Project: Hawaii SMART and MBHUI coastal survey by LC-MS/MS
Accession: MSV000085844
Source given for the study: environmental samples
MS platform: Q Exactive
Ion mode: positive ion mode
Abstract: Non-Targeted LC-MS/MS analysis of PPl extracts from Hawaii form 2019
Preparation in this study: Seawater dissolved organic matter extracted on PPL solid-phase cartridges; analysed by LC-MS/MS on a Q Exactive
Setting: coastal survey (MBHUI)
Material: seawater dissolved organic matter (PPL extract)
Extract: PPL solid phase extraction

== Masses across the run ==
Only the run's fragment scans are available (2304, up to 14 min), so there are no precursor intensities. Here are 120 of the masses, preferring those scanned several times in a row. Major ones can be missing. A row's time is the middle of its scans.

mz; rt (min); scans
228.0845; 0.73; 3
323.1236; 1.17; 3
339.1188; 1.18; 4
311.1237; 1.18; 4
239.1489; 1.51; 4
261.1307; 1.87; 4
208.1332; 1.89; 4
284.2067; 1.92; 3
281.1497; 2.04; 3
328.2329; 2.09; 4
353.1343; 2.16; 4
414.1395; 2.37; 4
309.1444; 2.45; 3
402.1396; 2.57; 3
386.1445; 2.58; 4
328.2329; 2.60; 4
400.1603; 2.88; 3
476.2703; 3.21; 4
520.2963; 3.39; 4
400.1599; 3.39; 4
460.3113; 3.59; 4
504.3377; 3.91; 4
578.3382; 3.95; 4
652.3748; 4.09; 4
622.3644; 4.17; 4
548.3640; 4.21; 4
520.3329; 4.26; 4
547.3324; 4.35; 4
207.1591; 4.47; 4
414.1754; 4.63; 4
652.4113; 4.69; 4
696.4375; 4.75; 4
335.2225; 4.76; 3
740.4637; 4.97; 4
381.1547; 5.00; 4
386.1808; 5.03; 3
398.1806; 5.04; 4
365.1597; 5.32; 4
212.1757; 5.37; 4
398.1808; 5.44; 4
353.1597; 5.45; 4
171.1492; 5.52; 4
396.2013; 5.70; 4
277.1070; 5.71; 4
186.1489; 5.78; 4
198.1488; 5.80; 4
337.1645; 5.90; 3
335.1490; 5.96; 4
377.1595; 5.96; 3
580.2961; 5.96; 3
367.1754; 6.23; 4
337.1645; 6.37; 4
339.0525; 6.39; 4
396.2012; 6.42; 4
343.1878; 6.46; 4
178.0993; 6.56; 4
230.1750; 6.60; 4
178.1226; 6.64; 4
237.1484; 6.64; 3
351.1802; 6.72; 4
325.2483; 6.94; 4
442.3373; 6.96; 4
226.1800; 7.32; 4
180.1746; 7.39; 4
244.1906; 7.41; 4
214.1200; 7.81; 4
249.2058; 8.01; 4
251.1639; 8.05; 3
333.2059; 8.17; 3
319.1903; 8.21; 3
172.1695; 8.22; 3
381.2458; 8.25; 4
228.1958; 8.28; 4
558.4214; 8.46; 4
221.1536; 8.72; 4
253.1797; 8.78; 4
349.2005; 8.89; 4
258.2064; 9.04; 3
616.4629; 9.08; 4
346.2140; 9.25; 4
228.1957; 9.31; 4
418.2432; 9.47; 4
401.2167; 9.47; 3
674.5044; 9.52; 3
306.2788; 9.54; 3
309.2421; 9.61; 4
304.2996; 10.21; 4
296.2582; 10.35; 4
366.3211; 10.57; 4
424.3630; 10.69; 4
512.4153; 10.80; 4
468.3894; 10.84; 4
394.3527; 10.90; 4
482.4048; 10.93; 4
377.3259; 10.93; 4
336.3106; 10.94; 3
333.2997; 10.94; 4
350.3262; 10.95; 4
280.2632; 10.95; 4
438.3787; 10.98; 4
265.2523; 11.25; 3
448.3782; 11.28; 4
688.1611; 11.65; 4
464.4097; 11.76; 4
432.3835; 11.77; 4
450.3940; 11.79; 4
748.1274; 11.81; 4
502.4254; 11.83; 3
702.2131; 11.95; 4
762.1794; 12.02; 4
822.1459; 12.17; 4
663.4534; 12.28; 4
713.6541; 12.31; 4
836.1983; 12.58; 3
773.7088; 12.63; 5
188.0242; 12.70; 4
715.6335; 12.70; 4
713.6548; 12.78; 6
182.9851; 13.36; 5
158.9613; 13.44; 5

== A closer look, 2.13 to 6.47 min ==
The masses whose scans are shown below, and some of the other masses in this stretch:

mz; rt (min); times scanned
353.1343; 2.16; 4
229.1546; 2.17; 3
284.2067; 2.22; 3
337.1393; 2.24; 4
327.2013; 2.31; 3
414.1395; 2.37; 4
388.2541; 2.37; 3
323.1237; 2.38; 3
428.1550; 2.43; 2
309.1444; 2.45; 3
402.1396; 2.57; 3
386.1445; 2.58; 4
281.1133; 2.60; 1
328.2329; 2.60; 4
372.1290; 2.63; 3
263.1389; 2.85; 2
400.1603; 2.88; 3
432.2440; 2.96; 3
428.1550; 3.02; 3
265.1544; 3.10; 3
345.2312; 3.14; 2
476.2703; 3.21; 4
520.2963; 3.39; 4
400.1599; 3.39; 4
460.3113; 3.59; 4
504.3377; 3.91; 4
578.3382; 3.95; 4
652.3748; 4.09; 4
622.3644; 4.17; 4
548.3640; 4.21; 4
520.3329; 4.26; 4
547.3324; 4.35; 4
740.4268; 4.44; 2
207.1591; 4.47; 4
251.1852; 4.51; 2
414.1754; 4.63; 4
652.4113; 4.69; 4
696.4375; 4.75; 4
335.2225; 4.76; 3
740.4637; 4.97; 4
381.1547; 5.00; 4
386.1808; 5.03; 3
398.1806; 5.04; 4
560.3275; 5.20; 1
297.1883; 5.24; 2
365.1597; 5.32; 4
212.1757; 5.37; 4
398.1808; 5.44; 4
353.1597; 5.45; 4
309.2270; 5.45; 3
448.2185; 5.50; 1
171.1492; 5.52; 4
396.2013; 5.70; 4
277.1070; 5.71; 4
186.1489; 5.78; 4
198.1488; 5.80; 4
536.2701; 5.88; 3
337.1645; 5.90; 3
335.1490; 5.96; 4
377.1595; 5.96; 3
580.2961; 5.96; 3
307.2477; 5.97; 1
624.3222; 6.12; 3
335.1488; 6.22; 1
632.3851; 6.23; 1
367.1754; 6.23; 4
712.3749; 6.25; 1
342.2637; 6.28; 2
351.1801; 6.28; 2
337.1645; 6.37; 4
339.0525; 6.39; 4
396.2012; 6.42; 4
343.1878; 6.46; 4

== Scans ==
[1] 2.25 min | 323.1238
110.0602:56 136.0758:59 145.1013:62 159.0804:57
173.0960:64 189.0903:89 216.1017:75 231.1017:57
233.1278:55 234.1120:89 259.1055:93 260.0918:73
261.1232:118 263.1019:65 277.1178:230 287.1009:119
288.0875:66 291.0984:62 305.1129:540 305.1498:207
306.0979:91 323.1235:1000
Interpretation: Ion formula C15H19N2O6+; adduct and structure open.

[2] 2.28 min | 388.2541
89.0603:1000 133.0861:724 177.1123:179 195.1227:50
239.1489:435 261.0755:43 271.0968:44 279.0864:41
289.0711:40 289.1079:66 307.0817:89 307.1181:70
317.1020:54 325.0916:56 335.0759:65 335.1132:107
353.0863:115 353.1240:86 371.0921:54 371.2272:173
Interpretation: Likely Octaethylene glycol, OCCOCCOCCOCCOCCOCCOCCOCCO or a close isomer (C16H34O9, [M+NH4]+). Likely class: Organooxygen compounds.
Possible structures for C16H34O9 [M+NH4]+ (probability): Octaethylene glycol, OCCOCCOCCOCCOCCOCCOCCOCCO (0.49); not listed (0.51)
Assigned peaks: 239.1489 C10H23O6+; 195.1227 C8H19O5+; 177.1123 C8H17O4+; 133.0861 C6H13O3+; 89.0603 C4H9O2+

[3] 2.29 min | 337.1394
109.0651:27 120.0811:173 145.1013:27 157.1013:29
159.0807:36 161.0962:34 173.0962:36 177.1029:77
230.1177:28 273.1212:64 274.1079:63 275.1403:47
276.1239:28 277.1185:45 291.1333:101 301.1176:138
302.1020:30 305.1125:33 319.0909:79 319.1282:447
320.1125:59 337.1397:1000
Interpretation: Ion formula C16H21N2O6+; adduct and structure open.

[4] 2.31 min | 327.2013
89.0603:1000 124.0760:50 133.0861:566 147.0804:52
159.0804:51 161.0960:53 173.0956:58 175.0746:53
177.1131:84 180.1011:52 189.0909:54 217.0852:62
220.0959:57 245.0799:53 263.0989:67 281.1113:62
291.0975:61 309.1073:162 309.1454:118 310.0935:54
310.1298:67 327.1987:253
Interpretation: [M+H]+ of C14H30O8; best candidate, uncertain: heptaethylene glycol, OCCOCCOCCOCCOCCOCCOCCO. This scan alone may not settle the call.
Possible structures for C14H30O8 [M+H]+ (probability): heptaethylene glycol, OCCOCCOCCOCCOCCOCCOCCO (0.57); not listed (0.43)
Assigned peaks: 327.1987 C14H31O8+ (precursor); 177.1131 C8H17O4+; 161.0960 C11H13O+; 159.0804 C11H11O+; 147.0804 C10H11O+; 133.0861 C6H13O3+; 89.0603 C4H9O2+

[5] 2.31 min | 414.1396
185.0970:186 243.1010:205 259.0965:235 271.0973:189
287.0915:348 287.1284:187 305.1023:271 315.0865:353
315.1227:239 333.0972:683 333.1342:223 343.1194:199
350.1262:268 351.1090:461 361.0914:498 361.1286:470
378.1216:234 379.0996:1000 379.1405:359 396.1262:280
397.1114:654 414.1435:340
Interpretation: C18H24NO10+; most likely C18H20O10 as [M+NH4]+. No structure assigned.
Assigned peaks: 414.1435 C18H24NO10+ (precursor); 351.1090 C17H19O8+ (CH5NO2 lost); 333.0972 C17H17O7+; 315.0865 C17H15O6+; 305.1023 C16H17O6+; 287.1284 C17H19O4+; 287.0915 C16H15O5+; 271.0973 C16H15O4+; 259.0965 C15H15O4+; 185.0970 C13H13O+

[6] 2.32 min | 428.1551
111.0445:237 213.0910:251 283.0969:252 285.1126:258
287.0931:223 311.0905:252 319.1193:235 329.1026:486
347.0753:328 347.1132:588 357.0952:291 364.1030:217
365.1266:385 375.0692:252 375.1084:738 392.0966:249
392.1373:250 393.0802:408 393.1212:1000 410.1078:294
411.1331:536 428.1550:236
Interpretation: Ion formula C19H26NO10+; adduct and structure open. This scan alone may not settle the call.

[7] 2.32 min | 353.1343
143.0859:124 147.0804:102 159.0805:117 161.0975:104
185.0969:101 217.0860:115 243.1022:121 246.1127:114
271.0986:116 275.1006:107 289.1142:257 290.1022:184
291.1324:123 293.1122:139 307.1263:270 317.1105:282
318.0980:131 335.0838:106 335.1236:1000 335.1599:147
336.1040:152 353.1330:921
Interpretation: Precursor loses H2O + NH3 to 318.0980. Low-mass fragments fit 159.0805 C11H11O+, 143.0859 C11H11+.

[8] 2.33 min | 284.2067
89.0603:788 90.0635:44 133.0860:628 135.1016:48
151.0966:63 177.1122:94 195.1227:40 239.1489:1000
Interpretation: [M+NH4]+ of C12H26O6; best candidate, uncertain: 3,6,9,12,15-Pentaoxaheptadecan-1-ol, CCOCCOCCOCCOCCOCCO. Likely class: Organooxygen compounds.
Possible structures for C12H26O6 [M+NH4]+ (probability): 3,6,9,12,15-Pentaoxaheptadecan-1-ol, CCOCCOCCOCCOCCOCCO (0.55); not listed (0.45)
Assigned peaks: 239.1489 C10H23O6+ (C2H7N lost); 195.1227 C8H19O5+ (C4H11NO lost); 151.0966 C6H15O4+; 135.1016 C6H15O3+; 133.0860 C6H13O3+; 89.0603 C4H9O2+

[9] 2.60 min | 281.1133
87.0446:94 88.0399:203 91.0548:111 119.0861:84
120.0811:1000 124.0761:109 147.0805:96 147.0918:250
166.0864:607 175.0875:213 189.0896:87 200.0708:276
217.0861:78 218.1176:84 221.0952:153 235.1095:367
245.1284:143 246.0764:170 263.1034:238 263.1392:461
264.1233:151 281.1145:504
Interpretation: Likely Asp-Phe, NC(CC(=O)O)C(=O)NC(Cc1ccccc1)C(=O)O or a close isomer (C13H16N2O5, [M+H]+). Likely class: Carboxylic acids and derivatives.
Assigned peaks: 281.1145 C13H17N2O5+ (precursor); 263.1034 C13H15N2O4+ (H2O lost); 246.0764 C13H12NO4+ (H2O + NH3 lost); 235.1095 C12H15N2O3+ (CH2O2 lost); 200.0708 C12H10NO2+; 175.0875 C10H11N2O+; 166.0864 C9H12NO2+; 147.0918 C9H11N2+; 147.0805 C10H11O+; 124.0761 C7H10NO+; 120.0811 C8H10N+; 119.0861 C9H11+; 91.0548 C7H7+; 88.0399 C3H6NO2+; 87.0446 C4H7O2+

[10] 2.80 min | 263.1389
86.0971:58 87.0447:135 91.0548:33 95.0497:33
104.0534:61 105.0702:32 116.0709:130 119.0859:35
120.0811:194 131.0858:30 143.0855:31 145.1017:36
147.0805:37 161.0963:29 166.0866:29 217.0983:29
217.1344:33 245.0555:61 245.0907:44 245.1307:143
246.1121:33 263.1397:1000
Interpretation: C14H19N2O3+; most likely C14H18N2O3 as [M+H]+. No structure assigned.
Possible structures for C14H18N2O3 [M+H]+ (probability): Prolylyphenylalanine, O=C(O)C(Cc1ccccc1)NC(=O)C1CCCN1 (0.07); Methohexital, C=CCC1(C(C)C#CCC)C(=O)NC(=O)N(C)C1=O (0.05); not listed (0.88)
Assigned peaks: 263.1397 C14H19N2O3+ (precursor); 217.1344 C13H17N2O+ (CH2O2 lost); 217.0983 C12H13N2O2+ (C2H6O lost); 166.0866 C9H12NO2+ (C5H7NO lost); 161.0963 C11H13O+; 147.0805 C10H11O+; 145.1017 C11H13+; 143.0855 C11H11+; 131.0858 C10H11+; 120.0811 C8H10N+; 119.0859 C9H11+; 116.0709 C5H10NO2+; 105.0702 C8H9+; 95.0497 C6H7O+; 91.0548 C7H7+; 87.0447 C4H7O2+; 86.0971 C5H12N+

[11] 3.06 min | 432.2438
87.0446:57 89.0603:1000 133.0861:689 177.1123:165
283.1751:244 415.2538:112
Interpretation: Ion formula probably C17H38NO11+.
Possible structures for C17H34O11 [M+NH4]+ (probability): O=C(O)OCCOCCOCCOCCOCCOCCOCCOCCO (0.49); not listed (0.51)
Assigned peaks: 283.1751 C12H27O7+; 177.1123 C8H17O4+; 133.0861 C6H13O3+; 89.0603 C4H9O2+; 87.0446 C4H7O2+

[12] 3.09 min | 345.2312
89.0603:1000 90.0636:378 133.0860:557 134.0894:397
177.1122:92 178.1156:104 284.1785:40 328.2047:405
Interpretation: Likely heptaethylene glycol, OCCOCCOCCOCCOCCOCCOCCO (C14H30O8, [M+NH4]+). Likely class: Organooxygen compounds. What was isolated is the M+1 isotope of that ion.

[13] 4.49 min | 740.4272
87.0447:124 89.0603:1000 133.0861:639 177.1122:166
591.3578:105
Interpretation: Low-mass fragments fit 133.0861 C6H13O3+, 89.0603 C4H9O2+, 87.0447 C4H7O2+. Possible markers: 133.0861 (polyethylene glycol unit), 89.0603 (polyethylene glycol unit).

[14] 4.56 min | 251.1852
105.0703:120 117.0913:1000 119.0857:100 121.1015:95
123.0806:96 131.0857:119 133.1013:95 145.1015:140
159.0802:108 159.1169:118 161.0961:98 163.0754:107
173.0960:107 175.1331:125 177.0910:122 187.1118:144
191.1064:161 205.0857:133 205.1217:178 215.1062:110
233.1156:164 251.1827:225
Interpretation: C12H27O5+; most likely C12H26O5 as [M+H]+. No structure assigned.

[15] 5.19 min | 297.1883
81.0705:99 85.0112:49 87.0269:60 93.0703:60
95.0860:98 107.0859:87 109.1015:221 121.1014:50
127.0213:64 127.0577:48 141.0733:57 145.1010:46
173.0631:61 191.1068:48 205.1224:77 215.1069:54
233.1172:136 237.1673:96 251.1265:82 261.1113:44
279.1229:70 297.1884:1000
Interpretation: Precursor loses C2H4O2 to 237.1673. Low-mass fragments fit 121.1014 C9H13+, 109.1015 C8H13+, 107.0859 C8H11+, 95.0860 C7H11+, 93.0703 C7H9+, 81.0705 C6H9+.

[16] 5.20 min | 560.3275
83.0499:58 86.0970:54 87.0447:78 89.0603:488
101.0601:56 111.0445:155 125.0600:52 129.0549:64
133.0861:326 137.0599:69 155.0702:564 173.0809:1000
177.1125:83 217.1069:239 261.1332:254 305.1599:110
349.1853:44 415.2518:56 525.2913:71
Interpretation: Tentatively O=C(O)CCCCC(=O)OCCOCCOCCOCCOCCOCCOCCOCCOCCO or a related isomer (C24H46O13, [M+NH4]+).
Possible structures for C24H46O13 [M+NH4]+ (probability): O=C(O)CCCCC(=O)OCCOCCOCCOCCOCCOCCOCCOCCOCCO (0.41); not listed (0.59)
Assigned peaks: 525.2913 C24H45O12+ (H2O + NH3 lost); 305.1599 C14H25O7+; 261.1332 C12H21O6+; 217.1069 C10H17O5+; 177.1125 C8H17O4+; 173.0809 C8H13O4+; 155.0702 C8H11O3+; 137.0599 C8H9O2+; 133.0861 C6H13O3+; 129.0549 C6H9O3+; 125.0600 C7H9O2+; 111.0445 C6H7O2+; 101.0601 C5H9O2+; 89.0603 C4H9O2+; 87.0447 C4H7O2+; 83.0499 C5H7O+

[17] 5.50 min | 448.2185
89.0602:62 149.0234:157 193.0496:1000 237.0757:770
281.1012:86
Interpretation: Tentatively O=C(OCCOCCOCCO)c1ccc(C(=O)OCCOCCOCCO)cc1 or a related isomer (C20H30O10, [M+NH4]+). Likely class: Benzene and substituted derivatives.
Possible structures for C20H30O10 [M+NH4]+ (probability): O=C(OCCOCCOCCO)c1ccc(C(=O)OCCOCCOCCO)cc1 (0.18); O=C(OCCOCCOCCO)c1ccccc1C(=O)OCCOCCOCCO (0.15); not listed (0.67)
Assigned peaks: 237.0757 C12H13O5+; 193.0496 C10H9O4+; 149.0234 C8H5O3+; 89.0602 C4H9O2+

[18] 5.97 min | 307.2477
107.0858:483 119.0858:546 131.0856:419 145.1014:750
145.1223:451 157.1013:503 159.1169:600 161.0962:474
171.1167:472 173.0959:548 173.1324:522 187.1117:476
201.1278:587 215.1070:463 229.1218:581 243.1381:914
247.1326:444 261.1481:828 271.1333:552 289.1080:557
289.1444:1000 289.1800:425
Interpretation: Ion formula probably C16H35O5+. The call may need more than this one scan.

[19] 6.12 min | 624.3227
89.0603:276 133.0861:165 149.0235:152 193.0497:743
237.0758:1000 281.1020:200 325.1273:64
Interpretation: Tentatively O=C(OCCOCCOCCOCCOCCO)c1ccc(C(=O)OCCOCCOCCOCCOCCO)cc1 or a related isomer (C28H46O14, [M+NH4]+). Likely class: Benzene and substituted derivatives.
Possible structures for C28H46O14 [M+NH4]+ (probability): O=C(OCCOCCOCCOCCOCCO)c1ccc(C(=O)OCCOCCOCCOCCOCCO)cc1 (0.33); O=C(OCCOCCOCCOCCOCCO)c1ccccc1C(=O)OCCOCCOCCOCCOCCO (in silico) (0.04); not listed (0.63)
Assigned peaks: 281.1020 C14H17O6+; 237.0758 C12H13O5+; 193.0497 C10H9O4+; 149.0235 C8H5O3+; 133.0861 C6H13O3+; 89.0603 C4H9O2+

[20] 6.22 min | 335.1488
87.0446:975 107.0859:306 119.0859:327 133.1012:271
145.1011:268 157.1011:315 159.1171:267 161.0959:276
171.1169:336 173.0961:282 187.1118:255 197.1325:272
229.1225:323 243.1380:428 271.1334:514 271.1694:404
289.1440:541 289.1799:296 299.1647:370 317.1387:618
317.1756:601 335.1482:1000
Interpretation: Ion formula C18H23O6+; adduct and structure open.
Assigned peaks: 335.1482 C18H23O6+ (precursor); 317.1387 C18H21O5+ (H2O lost); 289.1440 C17H21O4+ (CH2O2 lost); 271.1334 C17H19O3+ (CH2O2 + H2O lost); 243.1380 C16H19O2+ (C2H4O4 lost); 229.1225 C15H17O2+; 197.1325 C15H17+; 187.1118 C13H15O+; 173.0961 C12H13O+; 171.1169 C13H15+; 161.0959 C11H13O+; 159.1171 C12H15+; 157.1011 C12H13+; 145.1011 C11H13+; 133.1012 C10H13+; 119.0859 C9H11+; 107.0859 C8H11+; 87.0446 C4H7O2+

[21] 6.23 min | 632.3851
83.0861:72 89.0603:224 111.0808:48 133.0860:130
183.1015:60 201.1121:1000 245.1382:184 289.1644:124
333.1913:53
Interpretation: C28H58NO14+; most likely C28H54O14 as [M+NH4]+. No structure assigned.
Possible structures for C28H54O14 [M+NH4]+ (probability): O=C(CCCCCCC(=O)OCCOCCOCCOCCOCCO)OCCOCCOCCOCCOCCO (in silico) (0.13); O=C(O)CCCCCCC(=O)OCCOCCOCCOCCOCCOCCOCCOCCOCCOCCO (in silico) (0.06); not listed (0.81)
Assigned peaks: 333.1913 C16H29O7+; 201.1121 C10H17O4+; 183.1015 C10H15O3+; 133.0860 C6H13O3+; 111.0808 C7H11O+; 89.0603 C4H9O2+; 83.0861 C6H11+

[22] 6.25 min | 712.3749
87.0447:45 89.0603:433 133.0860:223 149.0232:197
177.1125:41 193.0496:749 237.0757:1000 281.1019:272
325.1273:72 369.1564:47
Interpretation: C32H58NO16+; most likely C32H54O16 as [M+NH4]+. No structure assigned. Likely class: Benzene and substituted derivatives.
Possible structures for C32H54O16 [M+NH4]+ (probability): O=C(OCCOCCOCCOCCOCCOCCO)c1ccccc1C(=O)OCCOCCOCCOCCOCCOCCO (in silico) (0.09); O=C(OCCOCCOCCOCCOCCOCCO)c1ccc(C(=O)OCCOCCOCCOCCOCCOCCO)cc1 (in silico) (0.03); not listed (0.88)
Assigned peaks: 369.1564 C18H25O8+; 281.1019 C14H17O6+; 237.0757 C12H13O5+; 193.0496 C10H9O4+; 177.1125 C8H17O4+; 149.0232 C8H5O3+; 133.0860 C6H13O3+; 89.0603 C4H9O2+; 87.0447 C4H7O2+

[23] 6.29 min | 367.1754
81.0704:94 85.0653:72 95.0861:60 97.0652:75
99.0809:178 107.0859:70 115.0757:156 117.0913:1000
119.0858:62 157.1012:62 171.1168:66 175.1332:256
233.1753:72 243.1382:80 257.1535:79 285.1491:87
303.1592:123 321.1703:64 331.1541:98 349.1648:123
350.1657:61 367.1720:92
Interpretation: C19H27O7+; most likely C19H26O7 as [M+H]+. No structure assigned.
Assigned peaks: 349.1648 C19H25O6+ (H2O lost); 331.1541 C19H23O5+ (2 H2O lost); 321.1703 C18H25O5+ (CH2O2 lost); 303.1592 C18H23O4+ (CH2O2 + H2O lost); 285.1491 C18H21O3+; 243.1382 C16H19O2+; 175.1332 C9H19O3+; 171.1168 C13H15+; 157.1012 C12H13+; 119.0858 C9H11+; 117.0913 C6H13O2+; 115.0757 C6H11O2+; 107.0859 C8H11+; 99.0809 C6H11O+; 97.0652 C6H9O+; 95.0861 C7H11+; 85.0653 C5H9O+; 81.0704 C6H9+

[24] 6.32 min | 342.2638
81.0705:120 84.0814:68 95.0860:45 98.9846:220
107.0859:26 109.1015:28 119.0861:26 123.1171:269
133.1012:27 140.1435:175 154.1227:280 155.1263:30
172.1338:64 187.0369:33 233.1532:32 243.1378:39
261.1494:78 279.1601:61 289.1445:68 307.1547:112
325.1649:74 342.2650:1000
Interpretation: Ion formula C19H36NO4+; adduct and structure open.
Assigned peaks: 342.2650 C19H36NO4+ (precursor); 172.1338 C9H18NO2+; 154.1227 C9H16NO+; 140.1435 C9H18N+; 133.1012 C10H13+; 123.1171 C9H15+; 119.0861 C9H11+; 109.1015 C8H13+; 107.0859 C8H11+; 95.0860 C7H11+; 84.0814 C5H10N+; 81.0705 C6H9+

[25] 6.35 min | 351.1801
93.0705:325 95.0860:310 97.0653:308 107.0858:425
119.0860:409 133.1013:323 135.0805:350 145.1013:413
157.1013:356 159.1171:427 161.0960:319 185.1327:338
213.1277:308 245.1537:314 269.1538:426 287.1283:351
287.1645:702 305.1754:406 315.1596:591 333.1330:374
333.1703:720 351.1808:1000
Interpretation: C19H27O6+; most likely C19H26O6 as [M+H]+. No structure assigned.
Assigned peaks: 351.1808 C19H27O6+ (precursor); 333.1703 C19H25O5+ (H2O lost); 315.1596 C19H23O4+ (2 H2O lost); 305.1754 C18H25O4+ (CH2O2 lost); 287.1645 C18H23O3+ (CH2O2 + H2O lost); 287.1283 C17H19O4+; 269.1538 C18H21O2+; 245.1537 C16H21O2+; 213.1277 C15H17O+; 185.1327 C14H17+; 161.0960 C11H13O+; 159.1171 C12H15+; 157.1013 C12H13+; 145.1013 C11H13+; 135.0805 C9H11O+; 133.1013 C10H13+; 119.0860 C9H11+; 107.0858 C8H11+; 97.0653 C6H9O+; 95.0860 C7H11+; 93.0705 C7H9+

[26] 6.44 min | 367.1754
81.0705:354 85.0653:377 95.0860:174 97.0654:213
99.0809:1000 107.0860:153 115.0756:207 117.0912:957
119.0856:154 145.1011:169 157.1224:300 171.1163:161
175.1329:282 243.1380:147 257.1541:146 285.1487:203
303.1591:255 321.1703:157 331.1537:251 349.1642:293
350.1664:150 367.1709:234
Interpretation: Ion formula C19H27O7+; adduct and structure open.
Assigned peaks: 321.1703 C18H25O5+ (CH2O2 lost); 303.1591 C18H23O4+ (CH2O2 + H2O lost); 285.1487 C18H21O3+; 257.1541 C17H21O2+; 243.1380 C16H19O2+; 175.1329 C9H19O3+; 157.1224 C9H17O2+; 145.1011 C11H13+; 119.0856 C9H11+; 117.0912 C6H13O2+; 115.0756 C6H11O2+; 107.0860 C8H11+; 99.0809 C6H11O+; 97.0654 C6H9O+; 95.0860 C7H11+; 85.0653 C5H9O+; 81.0705 C6H9+

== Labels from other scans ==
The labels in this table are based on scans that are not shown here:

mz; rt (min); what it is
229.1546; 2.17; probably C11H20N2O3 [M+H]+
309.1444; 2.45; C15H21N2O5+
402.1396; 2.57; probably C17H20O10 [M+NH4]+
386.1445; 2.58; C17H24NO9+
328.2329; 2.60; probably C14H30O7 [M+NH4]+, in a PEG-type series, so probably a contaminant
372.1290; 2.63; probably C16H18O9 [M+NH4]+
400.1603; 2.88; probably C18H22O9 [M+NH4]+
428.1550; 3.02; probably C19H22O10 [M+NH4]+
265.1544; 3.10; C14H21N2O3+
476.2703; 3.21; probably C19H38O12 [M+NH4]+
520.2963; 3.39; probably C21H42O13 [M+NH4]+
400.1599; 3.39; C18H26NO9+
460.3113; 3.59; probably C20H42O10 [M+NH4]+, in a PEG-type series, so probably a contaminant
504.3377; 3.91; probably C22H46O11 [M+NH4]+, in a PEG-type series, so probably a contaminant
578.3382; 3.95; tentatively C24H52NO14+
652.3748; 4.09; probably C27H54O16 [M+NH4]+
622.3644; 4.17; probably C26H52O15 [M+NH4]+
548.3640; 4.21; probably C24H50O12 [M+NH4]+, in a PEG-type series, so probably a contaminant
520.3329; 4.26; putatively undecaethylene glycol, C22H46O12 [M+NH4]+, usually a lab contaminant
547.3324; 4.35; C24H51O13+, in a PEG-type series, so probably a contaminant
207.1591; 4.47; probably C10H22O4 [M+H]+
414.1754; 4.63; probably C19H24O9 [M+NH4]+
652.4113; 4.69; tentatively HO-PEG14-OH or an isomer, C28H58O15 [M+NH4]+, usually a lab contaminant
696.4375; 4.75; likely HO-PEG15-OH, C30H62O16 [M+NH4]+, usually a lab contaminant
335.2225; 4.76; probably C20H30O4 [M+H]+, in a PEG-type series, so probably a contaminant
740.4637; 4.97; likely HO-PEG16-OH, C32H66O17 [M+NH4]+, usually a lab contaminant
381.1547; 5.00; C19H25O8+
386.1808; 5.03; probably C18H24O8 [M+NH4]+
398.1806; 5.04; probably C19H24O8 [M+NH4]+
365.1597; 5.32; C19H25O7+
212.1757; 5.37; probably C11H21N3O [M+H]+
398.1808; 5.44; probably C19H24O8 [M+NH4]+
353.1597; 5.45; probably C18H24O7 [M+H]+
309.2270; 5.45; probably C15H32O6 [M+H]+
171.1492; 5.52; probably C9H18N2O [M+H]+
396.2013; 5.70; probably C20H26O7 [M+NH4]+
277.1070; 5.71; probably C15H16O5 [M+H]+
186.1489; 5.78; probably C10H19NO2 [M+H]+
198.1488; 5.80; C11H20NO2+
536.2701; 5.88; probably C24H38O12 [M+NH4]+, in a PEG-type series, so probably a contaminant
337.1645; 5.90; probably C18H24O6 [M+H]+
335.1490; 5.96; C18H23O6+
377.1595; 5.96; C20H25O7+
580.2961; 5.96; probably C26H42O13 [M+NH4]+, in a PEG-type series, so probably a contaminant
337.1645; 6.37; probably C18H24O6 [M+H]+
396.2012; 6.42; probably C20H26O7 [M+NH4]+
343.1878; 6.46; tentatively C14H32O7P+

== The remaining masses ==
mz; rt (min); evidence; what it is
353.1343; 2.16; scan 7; not assigned
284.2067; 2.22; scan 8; tentatively 3,6,9,12,15-Pentaoxaheptadecan-1-ol, C12H26O6 [M+NH4]+, usually a lab contaminant
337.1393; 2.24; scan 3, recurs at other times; probably C16H21N2O6+ (perhaps background, or a peak's tail)
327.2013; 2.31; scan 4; tentatively heptaethylene glycol, C14H30O8 [M+H]+, usually a lab contaminant
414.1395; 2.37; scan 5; probably C18H20O10 [M+NH4]+
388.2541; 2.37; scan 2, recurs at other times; likely Octaethylene glycol or an isomer, C16H34O9 [M+NH4]+, usually a lab contaminant (perhaps background, or a peak's tail)
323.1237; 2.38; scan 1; probably C15H19N2O6+
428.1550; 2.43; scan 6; probably C19H26NO10+
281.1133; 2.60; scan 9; likely Asp-Phe or an isomer, C13H16N2O5 [M+H]+
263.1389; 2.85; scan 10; probably C14H18N2O3 [M+H]+
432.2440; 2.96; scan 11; tentatively C17H38NO11+
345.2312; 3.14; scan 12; perhaps an isotope peak of C14H34NO8+
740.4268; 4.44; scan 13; not assigned
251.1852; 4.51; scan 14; probably C12H26O5 [M+H]+
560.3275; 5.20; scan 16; tentatively O=C(O)CCCCC(=O)OCCOCCOCCOCCOCCOCCOCCOCCOCCO or an isomer, C24H46O13 [M+NH4]+, usually a lab contaminant
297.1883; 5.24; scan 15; not assigned
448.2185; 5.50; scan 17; tentatively O=C(OCCOCCOCCO)c1ccc(C(=O)OCCOCCOCCO)cc1 or an isomer, C20H30O10 [M+NH4]+, usually a lab contaminant
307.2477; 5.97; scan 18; tentatively C16H35O5+
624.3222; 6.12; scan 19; tentatively O=C(OCCOCCOCCOCCOCCO)c1ccc(C(=O)OCCOCCOCCOCCOCCO)cc1 or an isomer, C28H46O14 [M+NH4]+, usually a lab contaminant
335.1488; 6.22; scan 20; C18H23O6+
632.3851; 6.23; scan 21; probably C28H54O14 [M+NH4]+, in a PEG-type series, so probably a contaminant
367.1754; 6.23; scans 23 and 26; probably C19H26O7 [M+H]+
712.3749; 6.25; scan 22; probably C32H54O16 [M+NH4]+, in a PEG-type series, so probably a contaminant
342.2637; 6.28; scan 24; C19H36NO4+
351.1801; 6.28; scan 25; probably C19H26O6 [M+H]+
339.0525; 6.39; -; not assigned